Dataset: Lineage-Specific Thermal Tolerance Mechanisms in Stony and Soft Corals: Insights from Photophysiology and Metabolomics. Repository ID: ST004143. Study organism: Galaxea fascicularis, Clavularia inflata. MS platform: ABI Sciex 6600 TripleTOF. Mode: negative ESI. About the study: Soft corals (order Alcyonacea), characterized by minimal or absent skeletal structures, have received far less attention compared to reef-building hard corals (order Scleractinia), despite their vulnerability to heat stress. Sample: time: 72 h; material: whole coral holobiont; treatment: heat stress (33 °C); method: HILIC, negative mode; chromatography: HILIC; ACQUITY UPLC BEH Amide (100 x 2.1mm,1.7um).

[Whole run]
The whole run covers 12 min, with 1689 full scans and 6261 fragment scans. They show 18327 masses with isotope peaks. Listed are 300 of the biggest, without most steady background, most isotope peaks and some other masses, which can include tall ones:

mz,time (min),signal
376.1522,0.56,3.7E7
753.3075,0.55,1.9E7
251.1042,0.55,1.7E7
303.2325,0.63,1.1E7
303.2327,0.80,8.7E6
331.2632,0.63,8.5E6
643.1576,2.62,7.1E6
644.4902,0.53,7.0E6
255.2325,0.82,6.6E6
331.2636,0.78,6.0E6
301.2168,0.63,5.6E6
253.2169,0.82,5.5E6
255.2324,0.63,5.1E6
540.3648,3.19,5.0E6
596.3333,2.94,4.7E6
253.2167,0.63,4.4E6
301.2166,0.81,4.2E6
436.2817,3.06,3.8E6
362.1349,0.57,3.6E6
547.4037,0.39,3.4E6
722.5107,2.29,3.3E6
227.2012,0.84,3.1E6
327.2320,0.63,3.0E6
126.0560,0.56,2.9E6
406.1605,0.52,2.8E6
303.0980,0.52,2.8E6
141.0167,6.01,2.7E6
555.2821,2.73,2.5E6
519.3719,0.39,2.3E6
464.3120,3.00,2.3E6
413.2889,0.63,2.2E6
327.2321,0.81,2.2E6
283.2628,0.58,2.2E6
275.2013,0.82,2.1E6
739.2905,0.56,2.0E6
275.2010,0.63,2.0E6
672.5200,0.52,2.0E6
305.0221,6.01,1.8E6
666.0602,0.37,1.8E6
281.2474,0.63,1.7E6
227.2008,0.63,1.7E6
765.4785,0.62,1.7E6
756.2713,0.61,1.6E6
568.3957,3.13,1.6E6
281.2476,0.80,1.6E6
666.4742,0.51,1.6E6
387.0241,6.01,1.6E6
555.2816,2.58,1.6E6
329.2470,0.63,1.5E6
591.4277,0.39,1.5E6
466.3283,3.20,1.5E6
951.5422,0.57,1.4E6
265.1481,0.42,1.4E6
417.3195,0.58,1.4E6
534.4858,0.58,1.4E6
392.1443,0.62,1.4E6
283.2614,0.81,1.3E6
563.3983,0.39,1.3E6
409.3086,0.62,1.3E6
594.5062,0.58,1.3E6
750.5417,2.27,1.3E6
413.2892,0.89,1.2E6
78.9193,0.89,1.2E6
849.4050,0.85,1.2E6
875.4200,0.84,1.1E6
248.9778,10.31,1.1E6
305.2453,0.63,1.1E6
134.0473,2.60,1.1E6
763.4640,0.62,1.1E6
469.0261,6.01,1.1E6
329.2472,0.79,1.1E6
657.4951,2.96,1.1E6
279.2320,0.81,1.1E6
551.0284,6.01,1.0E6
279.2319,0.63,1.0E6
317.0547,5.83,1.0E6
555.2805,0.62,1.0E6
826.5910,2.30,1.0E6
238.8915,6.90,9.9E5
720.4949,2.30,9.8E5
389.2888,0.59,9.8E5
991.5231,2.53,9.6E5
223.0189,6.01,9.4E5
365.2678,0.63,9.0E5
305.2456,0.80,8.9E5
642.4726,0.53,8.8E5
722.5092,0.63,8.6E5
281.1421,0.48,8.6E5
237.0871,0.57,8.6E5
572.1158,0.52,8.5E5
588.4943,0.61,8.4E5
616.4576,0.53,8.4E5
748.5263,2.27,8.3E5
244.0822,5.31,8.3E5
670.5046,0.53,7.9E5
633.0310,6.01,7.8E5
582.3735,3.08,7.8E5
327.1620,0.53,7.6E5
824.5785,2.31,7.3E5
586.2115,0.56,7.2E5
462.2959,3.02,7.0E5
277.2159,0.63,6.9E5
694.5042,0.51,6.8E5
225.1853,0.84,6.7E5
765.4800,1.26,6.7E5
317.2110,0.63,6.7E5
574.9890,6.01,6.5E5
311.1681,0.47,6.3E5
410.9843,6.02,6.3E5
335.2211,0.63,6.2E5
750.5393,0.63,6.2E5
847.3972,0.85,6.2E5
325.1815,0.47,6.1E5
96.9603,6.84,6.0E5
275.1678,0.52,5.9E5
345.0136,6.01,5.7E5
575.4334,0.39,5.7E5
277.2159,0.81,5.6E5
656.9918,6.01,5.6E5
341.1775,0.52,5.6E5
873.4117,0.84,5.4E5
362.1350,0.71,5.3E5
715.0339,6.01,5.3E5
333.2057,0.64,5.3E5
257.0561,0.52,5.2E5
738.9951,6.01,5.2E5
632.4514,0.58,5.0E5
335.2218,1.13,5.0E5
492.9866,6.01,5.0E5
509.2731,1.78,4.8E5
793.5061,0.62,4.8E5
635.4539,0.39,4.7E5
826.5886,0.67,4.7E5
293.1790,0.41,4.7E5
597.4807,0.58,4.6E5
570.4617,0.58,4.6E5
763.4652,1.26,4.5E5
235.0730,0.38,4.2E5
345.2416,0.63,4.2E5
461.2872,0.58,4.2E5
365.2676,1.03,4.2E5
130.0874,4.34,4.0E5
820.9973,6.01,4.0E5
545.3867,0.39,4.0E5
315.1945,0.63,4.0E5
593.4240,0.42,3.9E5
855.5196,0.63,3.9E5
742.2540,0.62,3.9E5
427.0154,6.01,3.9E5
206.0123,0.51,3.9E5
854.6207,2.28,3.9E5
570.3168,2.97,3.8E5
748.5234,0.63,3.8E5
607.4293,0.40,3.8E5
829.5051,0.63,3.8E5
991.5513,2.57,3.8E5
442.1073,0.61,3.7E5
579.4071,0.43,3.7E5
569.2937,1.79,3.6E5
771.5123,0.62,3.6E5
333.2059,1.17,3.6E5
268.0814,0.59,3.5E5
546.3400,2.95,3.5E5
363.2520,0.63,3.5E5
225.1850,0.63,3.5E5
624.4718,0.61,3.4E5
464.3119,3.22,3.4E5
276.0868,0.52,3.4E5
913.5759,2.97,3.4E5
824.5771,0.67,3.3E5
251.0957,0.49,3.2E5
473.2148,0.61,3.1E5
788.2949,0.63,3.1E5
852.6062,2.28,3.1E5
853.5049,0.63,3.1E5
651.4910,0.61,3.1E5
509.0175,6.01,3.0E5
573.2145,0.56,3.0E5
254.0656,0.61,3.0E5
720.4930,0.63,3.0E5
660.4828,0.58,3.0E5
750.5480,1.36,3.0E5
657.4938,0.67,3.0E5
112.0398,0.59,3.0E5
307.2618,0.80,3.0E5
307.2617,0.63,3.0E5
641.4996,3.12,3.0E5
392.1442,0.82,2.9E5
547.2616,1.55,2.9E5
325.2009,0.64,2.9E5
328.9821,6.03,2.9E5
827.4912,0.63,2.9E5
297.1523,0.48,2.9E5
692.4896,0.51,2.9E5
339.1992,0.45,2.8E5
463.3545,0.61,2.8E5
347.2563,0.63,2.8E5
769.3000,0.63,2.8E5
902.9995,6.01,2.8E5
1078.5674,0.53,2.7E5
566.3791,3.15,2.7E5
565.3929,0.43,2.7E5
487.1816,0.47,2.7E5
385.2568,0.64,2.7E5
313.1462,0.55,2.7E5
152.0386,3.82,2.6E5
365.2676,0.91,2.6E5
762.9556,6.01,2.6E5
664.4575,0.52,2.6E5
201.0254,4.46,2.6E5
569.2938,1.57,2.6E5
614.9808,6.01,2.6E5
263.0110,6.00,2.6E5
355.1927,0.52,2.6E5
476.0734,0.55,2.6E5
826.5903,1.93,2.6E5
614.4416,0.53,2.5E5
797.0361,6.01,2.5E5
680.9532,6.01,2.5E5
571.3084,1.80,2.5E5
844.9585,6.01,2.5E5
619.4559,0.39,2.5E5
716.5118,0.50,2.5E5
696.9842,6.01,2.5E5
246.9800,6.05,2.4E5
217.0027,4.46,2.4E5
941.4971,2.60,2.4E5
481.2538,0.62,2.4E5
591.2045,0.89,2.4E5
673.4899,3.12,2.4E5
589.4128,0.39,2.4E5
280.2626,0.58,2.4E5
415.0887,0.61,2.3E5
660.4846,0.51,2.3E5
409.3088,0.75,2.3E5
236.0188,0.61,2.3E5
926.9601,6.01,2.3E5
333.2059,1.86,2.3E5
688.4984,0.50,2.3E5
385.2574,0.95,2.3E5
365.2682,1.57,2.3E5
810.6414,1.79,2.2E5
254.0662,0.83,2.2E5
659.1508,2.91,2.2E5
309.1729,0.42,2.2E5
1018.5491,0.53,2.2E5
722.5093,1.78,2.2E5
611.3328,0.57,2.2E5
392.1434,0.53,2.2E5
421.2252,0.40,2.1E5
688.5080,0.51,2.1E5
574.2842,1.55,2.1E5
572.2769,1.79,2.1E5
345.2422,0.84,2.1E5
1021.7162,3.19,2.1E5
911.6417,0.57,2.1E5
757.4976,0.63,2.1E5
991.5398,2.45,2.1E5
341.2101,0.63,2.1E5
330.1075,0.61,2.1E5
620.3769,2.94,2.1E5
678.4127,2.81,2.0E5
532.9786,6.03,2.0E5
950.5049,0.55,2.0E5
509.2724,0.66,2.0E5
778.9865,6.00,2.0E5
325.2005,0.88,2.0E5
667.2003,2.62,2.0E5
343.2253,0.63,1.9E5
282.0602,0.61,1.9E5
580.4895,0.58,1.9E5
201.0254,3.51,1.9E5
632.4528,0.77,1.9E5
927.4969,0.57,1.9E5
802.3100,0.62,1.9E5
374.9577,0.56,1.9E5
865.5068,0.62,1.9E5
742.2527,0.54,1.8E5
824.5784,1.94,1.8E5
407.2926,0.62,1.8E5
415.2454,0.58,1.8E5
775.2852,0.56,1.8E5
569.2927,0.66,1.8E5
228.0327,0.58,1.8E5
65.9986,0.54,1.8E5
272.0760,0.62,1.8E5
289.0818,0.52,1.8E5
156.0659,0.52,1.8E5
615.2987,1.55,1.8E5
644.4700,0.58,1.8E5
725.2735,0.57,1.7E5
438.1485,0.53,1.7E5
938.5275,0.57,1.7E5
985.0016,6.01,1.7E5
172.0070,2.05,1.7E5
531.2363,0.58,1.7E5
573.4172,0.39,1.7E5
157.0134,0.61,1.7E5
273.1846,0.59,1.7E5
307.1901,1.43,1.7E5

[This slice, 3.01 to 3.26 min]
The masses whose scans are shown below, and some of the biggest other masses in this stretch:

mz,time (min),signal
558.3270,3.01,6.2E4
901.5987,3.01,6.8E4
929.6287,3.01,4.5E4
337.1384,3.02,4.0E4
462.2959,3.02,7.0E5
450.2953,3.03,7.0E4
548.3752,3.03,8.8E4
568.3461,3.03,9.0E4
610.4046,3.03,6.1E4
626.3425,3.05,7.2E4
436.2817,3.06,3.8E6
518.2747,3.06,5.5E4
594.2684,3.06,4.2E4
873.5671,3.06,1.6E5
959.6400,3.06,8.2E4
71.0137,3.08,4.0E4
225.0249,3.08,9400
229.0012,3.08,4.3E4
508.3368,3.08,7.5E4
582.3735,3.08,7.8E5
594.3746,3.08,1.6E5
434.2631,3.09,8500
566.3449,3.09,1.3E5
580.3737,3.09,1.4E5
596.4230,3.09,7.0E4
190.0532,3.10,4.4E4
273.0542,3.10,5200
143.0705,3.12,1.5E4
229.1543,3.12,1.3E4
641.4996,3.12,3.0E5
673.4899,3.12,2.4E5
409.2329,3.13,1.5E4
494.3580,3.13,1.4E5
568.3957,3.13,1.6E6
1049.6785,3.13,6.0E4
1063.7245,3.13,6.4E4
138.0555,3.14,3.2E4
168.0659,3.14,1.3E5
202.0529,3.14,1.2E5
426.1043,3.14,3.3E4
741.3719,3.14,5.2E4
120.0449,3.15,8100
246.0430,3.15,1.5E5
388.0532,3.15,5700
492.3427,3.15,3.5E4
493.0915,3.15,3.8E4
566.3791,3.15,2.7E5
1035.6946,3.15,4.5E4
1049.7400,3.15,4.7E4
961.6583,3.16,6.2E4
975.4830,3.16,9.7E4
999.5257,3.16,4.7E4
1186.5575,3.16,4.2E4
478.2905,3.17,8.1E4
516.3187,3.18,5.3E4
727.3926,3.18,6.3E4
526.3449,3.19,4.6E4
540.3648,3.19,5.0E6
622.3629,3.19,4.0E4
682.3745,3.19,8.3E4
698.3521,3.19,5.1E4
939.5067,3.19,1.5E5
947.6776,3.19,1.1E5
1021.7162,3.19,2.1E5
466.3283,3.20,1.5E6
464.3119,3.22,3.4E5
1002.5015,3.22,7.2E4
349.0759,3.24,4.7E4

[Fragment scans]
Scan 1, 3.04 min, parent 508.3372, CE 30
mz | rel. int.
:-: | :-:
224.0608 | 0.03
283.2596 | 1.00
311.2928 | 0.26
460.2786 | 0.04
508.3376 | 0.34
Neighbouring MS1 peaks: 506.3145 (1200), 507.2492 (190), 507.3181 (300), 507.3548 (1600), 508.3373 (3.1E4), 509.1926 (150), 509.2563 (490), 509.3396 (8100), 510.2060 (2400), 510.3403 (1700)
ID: Level 3: LPE 20:0 | C25H52NO7P | [M-H]-.

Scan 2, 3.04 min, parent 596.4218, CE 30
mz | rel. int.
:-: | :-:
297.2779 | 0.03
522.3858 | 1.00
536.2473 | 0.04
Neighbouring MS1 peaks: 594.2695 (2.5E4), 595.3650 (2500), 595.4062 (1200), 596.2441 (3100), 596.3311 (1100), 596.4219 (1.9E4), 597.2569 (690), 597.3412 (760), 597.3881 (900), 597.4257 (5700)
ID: Candidate ion formulas, none certain: C30H64NO6P2- 0.10.

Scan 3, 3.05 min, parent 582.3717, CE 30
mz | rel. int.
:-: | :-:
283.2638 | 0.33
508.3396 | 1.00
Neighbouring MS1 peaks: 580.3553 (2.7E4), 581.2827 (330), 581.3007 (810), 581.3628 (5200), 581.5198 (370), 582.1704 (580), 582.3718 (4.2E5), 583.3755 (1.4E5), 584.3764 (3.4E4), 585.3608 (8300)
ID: Likely the lipid LPC 18:0 (C26H54NO7P, [M+CH3COO]-).
Peaks:
  508.3396 C25H51NO7P- loss of C3H6O2
  283.2638 C18H35O2-

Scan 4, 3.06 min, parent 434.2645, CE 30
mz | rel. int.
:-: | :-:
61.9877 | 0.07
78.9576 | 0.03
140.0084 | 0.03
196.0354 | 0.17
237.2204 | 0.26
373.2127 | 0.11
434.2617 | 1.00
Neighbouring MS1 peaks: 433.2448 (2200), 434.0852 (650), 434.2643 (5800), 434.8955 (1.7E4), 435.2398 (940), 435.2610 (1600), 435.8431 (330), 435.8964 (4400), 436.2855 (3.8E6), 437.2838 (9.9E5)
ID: Candidate ion formulas, none certain: C23H36N3O5- 0.24.

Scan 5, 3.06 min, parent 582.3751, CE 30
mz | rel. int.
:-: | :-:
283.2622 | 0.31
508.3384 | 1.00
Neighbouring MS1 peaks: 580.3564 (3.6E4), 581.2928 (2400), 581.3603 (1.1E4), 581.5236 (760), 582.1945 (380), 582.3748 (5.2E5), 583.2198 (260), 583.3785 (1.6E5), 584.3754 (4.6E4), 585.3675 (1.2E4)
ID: Likely the lipid LPC 18:0 (C26H54NO7P, [M+CH3COO]-).
Peaks:
  508.3384 C25H51NO7P- loss of C3H6O2
  283.2622 C18H35O2-

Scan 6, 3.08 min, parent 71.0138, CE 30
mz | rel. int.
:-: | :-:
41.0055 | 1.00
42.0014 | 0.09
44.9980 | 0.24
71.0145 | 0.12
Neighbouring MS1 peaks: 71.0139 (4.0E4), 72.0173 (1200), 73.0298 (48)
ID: The ion is C3H3O2-. Possibly formed in the source.

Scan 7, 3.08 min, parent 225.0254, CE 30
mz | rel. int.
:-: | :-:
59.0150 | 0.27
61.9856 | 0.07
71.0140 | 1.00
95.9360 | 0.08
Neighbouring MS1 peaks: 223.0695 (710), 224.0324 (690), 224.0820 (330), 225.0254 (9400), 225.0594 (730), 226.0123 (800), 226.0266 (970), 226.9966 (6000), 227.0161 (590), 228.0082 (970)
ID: Candidate ion formulas, none certain: C6H9O9- 0.14; C7H13O4S2- 0.10.

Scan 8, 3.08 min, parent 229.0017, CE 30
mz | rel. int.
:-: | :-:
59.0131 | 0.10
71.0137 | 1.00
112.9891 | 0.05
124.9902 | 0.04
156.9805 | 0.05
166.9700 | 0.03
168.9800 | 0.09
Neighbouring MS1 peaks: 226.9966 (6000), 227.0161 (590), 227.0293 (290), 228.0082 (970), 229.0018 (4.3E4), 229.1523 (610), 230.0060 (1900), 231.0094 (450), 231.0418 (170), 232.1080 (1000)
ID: Candidate ion formulas, none certain: C5H9O8S- 0.62; C7H6N2O5P- 0.09. Top candidate: [M-H]- of C5H10O8S. If C5H9O8S-: fragments: 168.9800 C3H5O6S-, 156.9805 C2H5O6S-, 71.0137 C3H3O2-, 59.0131 C2H3O2-.

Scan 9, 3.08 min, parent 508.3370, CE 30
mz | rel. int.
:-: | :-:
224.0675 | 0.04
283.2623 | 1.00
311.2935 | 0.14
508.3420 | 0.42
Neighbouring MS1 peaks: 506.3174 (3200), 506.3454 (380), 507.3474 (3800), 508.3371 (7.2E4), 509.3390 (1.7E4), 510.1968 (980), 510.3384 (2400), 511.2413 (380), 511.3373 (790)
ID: Comes out with scan 3, which has this ion among its fragments, so it may be a piece formed before the scan. From this scan alone: [M-H]- of LPE 20:0, C25H52NO7P (rule-based lipid annotation).
Peaks:
  508.3420 C25H51NO7P- precursor
  311.2935 C20H39O2- loss of C5H12NO5P
  283.2623 C18H35O2-

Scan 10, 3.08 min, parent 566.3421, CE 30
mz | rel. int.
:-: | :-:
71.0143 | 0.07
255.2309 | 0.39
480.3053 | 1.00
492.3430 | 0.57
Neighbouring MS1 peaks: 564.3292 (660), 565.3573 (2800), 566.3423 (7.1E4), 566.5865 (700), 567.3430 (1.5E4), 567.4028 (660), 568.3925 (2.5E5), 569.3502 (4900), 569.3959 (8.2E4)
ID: Losses from the precursor: C2H2O3 to 492.3430. Fragments with one fitting formula: 71.0143 C3H3O2-. Candidate ion formulas, none certain: C29H48N3O8- 0.31.

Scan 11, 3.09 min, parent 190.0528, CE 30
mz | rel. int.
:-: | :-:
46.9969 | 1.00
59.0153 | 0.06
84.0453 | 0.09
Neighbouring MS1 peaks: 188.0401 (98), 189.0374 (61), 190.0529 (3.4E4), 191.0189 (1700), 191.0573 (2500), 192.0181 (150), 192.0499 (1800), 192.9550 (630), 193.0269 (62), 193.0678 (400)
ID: [M-H]- of C7H13NO3S; best candidate, uncertain: N-acetyl-dl-methionine, CSCCC(NC(C)=O)C(=O)O. Class: Carboxylic acids and derivatives.
Structure candidates for C7H13NO3S [M-H]-, most likely first:
  N-acetyl-dl-methionine, CSCCC(NC(C)=O)C(=O)O (69%)
  not listed (31%)
Peaks:
  84.0453 C4H6NO- loss of C3H6O2S
  46.9969 CH3S- loss of C6H9NO3

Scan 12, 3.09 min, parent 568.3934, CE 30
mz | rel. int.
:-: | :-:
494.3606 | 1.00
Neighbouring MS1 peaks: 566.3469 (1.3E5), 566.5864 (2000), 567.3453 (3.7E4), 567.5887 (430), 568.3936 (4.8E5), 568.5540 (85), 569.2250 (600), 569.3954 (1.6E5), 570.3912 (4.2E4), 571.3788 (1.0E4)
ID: Likely formula C26H56NO6P ([M+CH3COO]-, ion C28H59NO8P-). Class: Glycerophospholipids. This scan alone may not settle the call.
Peaks:
  494.3606 C25H53NO6P- loss of C3H6O2

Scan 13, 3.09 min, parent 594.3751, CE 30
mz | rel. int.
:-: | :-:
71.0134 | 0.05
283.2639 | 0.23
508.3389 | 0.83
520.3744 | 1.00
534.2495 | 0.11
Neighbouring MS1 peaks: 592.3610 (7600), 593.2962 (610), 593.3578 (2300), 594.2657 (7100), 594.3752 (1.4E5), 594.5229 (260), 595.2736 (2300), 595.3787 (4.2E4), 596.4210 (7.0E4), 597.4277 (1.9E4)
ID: Losses from the precursor: C2H2O3 to 520.3744. Candidate ion formulas, none certain: C29H57NO9P- 0.83; C31H52N3O8- 0.08. If C29H57NO9P-: fragments: 520.3744 C27H55NO6P-, 508.3389 C25H51NO7P-, 283.2639 C18H35O2-, 71.0134 C3H3O2-.

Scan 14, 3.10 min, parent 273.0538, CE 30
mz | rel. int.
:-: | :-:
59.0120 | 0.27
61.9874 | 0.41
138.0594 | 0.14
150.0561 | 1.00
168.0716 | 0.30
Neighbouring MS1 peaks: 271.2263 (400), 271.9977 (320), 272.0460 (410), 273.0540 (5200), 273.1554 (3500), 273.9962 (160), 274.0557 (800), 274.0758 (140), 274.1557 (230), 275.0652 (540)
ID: Candidate ion formulas, none certain: C10H13N2O5S- 0.82.

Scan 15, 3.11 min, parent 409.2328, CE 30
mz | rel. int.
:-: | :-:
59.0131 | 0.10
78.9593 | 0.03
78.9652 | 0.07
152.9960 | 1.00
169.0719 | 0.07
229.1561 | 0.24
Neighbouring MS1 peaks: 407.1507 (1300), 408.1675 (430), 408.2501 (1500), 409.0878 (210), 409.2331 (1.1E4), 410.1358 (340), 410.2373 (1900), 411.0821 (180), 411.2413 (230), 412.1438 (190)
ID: Likely the lipid LPA 16:0 (C19H39O7P, [M-H]-).
Peaks:
  152.9960 C3H6O5P-
  59.0131 C2H3O2-

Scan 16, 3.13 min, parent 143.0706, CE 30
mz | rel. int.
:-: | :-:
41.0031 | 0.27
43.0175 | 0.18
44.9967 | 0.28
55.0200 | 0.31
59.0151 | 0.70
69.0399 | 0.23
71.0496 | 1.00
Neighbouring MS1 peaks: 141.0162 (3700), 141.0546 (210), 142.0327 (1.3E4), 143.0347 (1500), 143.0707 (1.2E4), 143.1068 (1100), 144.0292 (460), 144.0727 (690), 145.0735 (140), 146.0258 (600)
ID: The ion is C7H11O3-. This scan alone may not settle the call.

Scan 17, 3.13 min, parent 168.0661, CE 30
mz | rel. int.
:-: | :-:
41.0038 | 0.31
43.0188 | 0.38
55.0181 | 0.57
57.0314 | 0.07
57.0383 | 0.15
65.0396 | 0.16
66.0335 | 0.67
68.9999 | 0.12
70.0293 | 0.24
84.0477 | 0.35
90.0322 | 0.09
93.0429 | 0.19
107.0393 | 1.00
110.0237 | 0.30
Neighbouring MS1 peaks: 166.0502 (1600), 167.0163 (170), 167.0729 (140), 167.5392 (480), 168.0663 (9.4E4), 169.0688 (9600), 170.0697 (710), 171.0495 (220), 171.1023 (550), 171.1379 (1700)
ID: Likely formula C8H11NO3 ([M-H]-, ion C8H10NO3-).

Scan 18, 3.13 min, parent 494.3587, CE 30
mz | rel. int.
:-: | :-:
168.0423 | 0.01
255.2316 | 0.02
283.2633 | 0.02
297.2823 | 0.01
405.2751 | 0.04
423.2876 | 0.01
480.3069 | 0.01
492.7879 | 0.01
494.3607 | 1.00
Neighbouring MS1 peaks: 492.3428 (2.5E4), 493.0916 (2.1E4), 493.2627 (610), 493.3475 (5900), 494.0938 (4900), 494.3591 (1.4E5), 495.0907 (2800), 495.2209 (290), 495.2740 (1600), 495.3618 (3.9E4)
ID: Appears at about the same time as scan 12, whose fragments include this mass, so it may be a piece broken off in the ion source. Without that clue: Ion formula probably C25H53NO6P-. Possibly formed in the source.
Peaks:
  494.3607 C25H53NO6P- precursor
  423.2876 C21H44O6P- loss of C4H9N
  405.2751 C21H42O5P- loss of C4H11NO
  283.2633 C18H35O2-
  255.2316 C16H31O2-
  168.0423 C4H11NO4P-

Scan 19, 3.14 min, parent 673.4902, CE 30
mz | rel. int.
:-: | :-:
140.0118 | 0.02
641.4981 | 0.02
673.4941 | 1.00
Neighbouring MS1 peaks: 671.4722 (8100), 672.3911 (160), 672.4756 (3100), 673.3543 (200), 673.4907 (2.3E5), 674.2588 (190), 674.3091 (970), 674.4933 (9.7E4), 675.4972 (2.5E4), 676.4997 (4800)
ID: Ion formula probably C36H70N2O7P-.
Peaks:
  673.4941 C36H70N2O7P- precursor
  140.0118 C2H7NO4P-

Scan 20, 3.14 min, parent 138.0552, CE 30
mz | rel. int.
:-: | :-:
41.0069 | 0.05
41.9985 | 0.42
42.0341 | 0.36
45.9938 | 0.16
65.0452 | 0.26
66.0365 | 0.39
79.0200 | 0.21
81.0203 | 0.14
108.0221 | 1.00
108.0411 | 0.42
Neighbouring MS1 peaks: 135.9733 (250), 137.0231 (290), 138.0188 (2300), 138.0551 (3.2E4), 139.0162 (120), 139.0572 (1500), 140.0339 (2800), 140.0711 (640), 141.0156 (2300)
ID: Likely formula C7H9NO2 ([M-H]-, ion C7H8NO2-).
Peaks:
  108.0221 C6H4O2-•
  42.0341 C2H4N- loss of C5H4O2
  41.9985 CNO- loss of C6H8O

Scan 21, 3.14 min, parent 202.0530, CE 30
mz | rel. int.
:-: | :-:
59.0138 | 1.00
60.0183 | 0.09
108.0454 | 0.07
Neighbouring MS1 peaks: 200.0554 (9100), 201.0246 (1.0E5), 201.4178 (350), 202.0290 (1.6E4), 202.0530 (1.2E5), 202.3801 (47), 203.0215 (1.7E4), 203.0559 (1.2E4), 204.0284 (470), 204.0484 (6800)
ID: Level 4: C8H12NO3S-.
Peaks:
  108.0454 C6H6NO- loss of C2H6O2S
  59.0138 C2H3O2- loss of C6H9NOS

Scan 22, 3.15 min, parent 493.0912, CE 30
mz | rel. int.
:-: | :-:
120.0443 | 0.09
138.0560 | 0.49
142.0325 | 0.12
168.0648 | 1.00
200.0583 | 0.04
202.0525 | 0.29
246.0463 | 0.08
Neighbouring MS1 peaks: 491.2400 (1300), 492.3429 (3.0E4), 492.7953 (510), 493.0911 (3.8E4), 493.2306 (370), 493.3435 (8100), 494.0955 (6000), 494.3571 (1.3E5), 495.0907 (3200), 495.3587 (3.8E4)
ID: Ion formula probably C18H25N2O10S2-.

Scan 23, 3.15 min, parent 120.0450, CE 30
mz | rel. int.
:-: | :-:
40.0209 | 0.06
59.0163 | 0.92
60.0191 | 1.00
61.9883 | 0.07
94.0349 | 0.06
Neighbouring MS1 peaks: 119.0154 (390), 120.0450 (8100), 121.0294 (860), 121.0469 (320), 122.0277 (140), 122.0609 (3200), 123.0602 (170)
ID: The ion is C7H6NO-. This ion alone may not settle the call. Some main peaks are unassigned, so the spectrum may be mixed.

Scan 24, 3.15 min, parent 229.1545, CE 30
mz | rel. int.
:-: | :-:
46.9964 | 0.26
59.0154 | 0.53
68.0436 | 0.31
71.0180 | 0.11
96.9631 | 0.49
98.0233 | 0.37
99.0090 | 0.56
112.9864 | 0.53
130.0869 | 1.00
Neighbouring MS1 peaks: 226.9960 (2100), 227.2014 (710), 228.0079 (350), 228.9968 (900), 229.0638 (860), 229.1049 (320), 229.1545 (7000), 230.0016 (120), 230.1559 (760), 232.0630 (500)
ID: The ion is C11H21N2O3-. This scan alone may not settle the call. Some main peaks are unassigned, so the spectrum may be mixed.

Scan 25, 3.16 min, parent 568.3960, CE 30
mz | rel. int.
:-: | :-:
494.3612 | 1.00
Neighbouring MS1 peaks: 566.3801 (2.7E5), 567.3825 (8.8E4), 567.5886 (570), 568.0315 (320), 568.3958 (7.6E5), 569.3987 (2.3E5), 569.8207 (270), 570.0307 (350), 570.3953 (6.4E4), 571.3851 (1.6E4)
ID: Likely formula C26H56NO6P ([M+CH3COO]-, ion C28H59NO8P-). Class: Glycerophospholipids. This scan alone may not settle the call.
Peaks:
  494.3612 C25H53NO6P- loss of C3H6O2

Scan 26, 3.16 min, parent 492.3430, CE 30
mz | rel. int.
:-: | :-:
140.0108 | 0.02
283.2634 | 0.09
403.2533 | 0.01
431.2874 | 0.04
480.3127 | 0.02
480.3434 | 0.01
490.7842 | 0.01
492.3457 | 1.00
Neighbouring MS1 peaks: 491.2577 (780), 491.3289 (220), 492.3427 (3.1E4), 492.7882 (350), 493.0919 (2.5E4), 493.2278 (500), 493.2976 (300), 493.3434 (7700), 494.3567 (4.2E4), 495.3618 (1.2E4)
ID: Ion formula probably C25H51NO6P-. This scan alone may not settle the call.
Peaks:
  492.3457 C25H51NO6P- precursor
  283.2634 C18H35O2-
  140.0108 C2H7NO4P-

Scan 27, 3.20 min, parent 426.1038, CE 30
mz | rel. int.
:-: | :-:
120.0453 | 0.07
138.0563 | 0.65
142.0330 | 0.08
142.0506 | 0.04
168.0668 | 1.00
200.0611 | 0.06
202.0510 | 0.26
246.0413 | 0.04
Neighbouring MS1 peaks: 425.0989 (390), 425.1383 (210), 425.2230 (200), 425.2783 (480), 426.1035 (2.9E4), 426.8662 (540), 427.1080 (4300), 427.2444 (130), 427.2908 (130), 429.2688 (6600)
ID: Fragments with one fitting formula: 168.0668 C8H10NO3-, 138.0563 C7H8NO2-. Candidate ion formulas, none certain: C15H24NO11S- 0.16.

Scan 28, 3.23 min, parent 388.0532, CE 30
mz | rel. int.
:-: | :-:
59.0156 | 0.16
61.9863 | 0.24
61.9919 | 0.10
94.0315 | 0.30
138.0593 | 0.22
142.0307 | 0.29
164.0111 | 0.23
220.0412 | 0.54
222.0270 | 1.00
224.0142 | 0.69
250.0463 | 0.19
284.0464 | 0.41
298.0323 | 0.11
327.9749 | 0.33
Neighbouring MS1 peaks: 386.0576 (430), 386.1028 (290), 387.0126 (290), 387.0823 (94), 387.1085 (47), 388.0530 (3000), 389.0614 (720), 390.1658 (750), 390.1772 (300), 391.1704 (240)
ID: Candidate ion formulas, none certain: C13H15N3O9P- 0.10.

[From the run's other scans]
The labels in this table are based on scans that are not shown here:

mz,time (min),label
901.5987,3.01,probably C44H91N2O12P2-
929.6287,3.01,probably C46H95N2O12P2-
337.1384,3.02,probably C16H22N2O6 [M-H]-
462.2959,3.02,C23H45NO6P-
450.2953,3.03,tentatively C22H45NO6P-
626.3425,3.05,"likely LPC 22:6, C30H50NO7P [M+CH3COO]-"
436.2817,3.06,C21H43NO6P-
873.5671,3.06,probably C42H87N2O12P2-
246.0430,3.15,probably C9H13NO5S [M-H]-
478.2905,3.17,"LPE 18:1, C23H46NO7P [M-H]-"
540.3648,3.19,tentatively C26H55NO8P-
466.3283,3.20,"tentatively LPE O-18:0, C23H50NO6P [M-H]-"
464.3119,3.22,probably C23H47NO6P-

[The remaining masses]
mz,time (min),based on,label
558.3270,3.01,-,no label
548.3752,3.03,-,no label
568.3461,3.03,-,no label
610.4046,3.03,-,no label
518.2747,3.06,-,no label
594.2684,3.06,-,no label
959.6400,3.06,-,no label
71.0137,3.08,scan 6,probably C3H3O2-
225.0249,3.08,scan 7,no label
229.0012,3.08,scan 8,no label
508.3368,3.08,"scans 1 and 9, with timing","LPE 20:0, C25H52NO7P [M-H]-, though it may just be an in-source fragment of the molecule that gives 582.3735 (likely LPC 18:0)"
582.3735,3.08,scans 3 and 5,"likely LPC 18:0, C26H54NO7P [M+CH3COO]-"
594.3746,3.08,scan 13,no label
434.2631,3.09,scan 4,no label
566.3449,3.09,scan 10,no label
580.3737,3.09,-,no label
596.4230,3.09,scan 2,no label
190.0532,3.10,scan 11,"tentatively N-acetyl-dl-methionine, C7H13NO3S [M-H]-"
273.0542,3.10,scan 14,no label
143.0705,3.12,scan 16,probably C7H11O3-
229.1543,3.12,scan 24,probably C11H21N2O3- (the spectrum may be mixed)
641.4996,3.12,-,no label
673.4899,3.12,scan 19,tentatively C36H70N2O7P-
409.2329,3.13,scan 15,"likely LPA 16:0, C19H39O7P [M-H]-"
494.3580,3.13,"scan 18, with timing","C25H53NO6P-, probably an in-source fragment of the molecule that gives 568.3957 (C26H56NO6P)"
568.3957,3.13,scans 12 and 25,probably C26H56NO6P [M+CH3COO]-
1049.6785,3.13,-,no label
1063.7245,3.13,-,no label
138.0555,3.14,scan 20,probably C7H9NO2 [M-H]-
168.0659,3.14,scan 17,probably C8H11NO3 [M-H]-
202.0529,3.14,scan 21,C8H12NO3S-
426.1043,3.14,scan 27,no label
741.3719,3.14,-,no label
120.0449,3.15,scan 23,probably C7H6NO- (the spectrum may be mixed)
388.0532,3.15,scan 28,no label
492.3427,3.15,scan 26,tentatively C25H51NO6P-
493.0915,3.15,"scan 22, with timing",probably [2M-H]- of the molecule that gives 246.0430 (C9H13NO5S)
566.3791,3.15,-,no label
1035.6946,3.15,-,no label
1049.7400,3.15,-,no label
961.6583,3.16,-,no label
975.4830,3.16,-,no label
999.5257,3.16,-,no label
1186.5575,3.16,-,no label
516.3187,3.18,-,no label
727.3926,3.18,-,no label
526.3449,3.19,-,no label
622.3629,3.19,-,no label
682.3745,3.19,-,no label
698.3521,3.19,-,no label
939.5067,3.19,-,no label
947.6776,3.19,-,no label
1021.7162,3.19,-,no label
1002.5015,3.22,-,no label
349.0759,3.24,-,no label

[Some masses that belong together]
- At 3.13 min, 2 masses probably come from one molecule, C26H56NO6P: 568.3957 [M+CH3COO]- and 494.3580 fragment.
- At 3.15 min, 2 masses probably come from one molecule, C9H13NO5S: 246.0430 [M-H]- and 493.0915 [2M-H]-.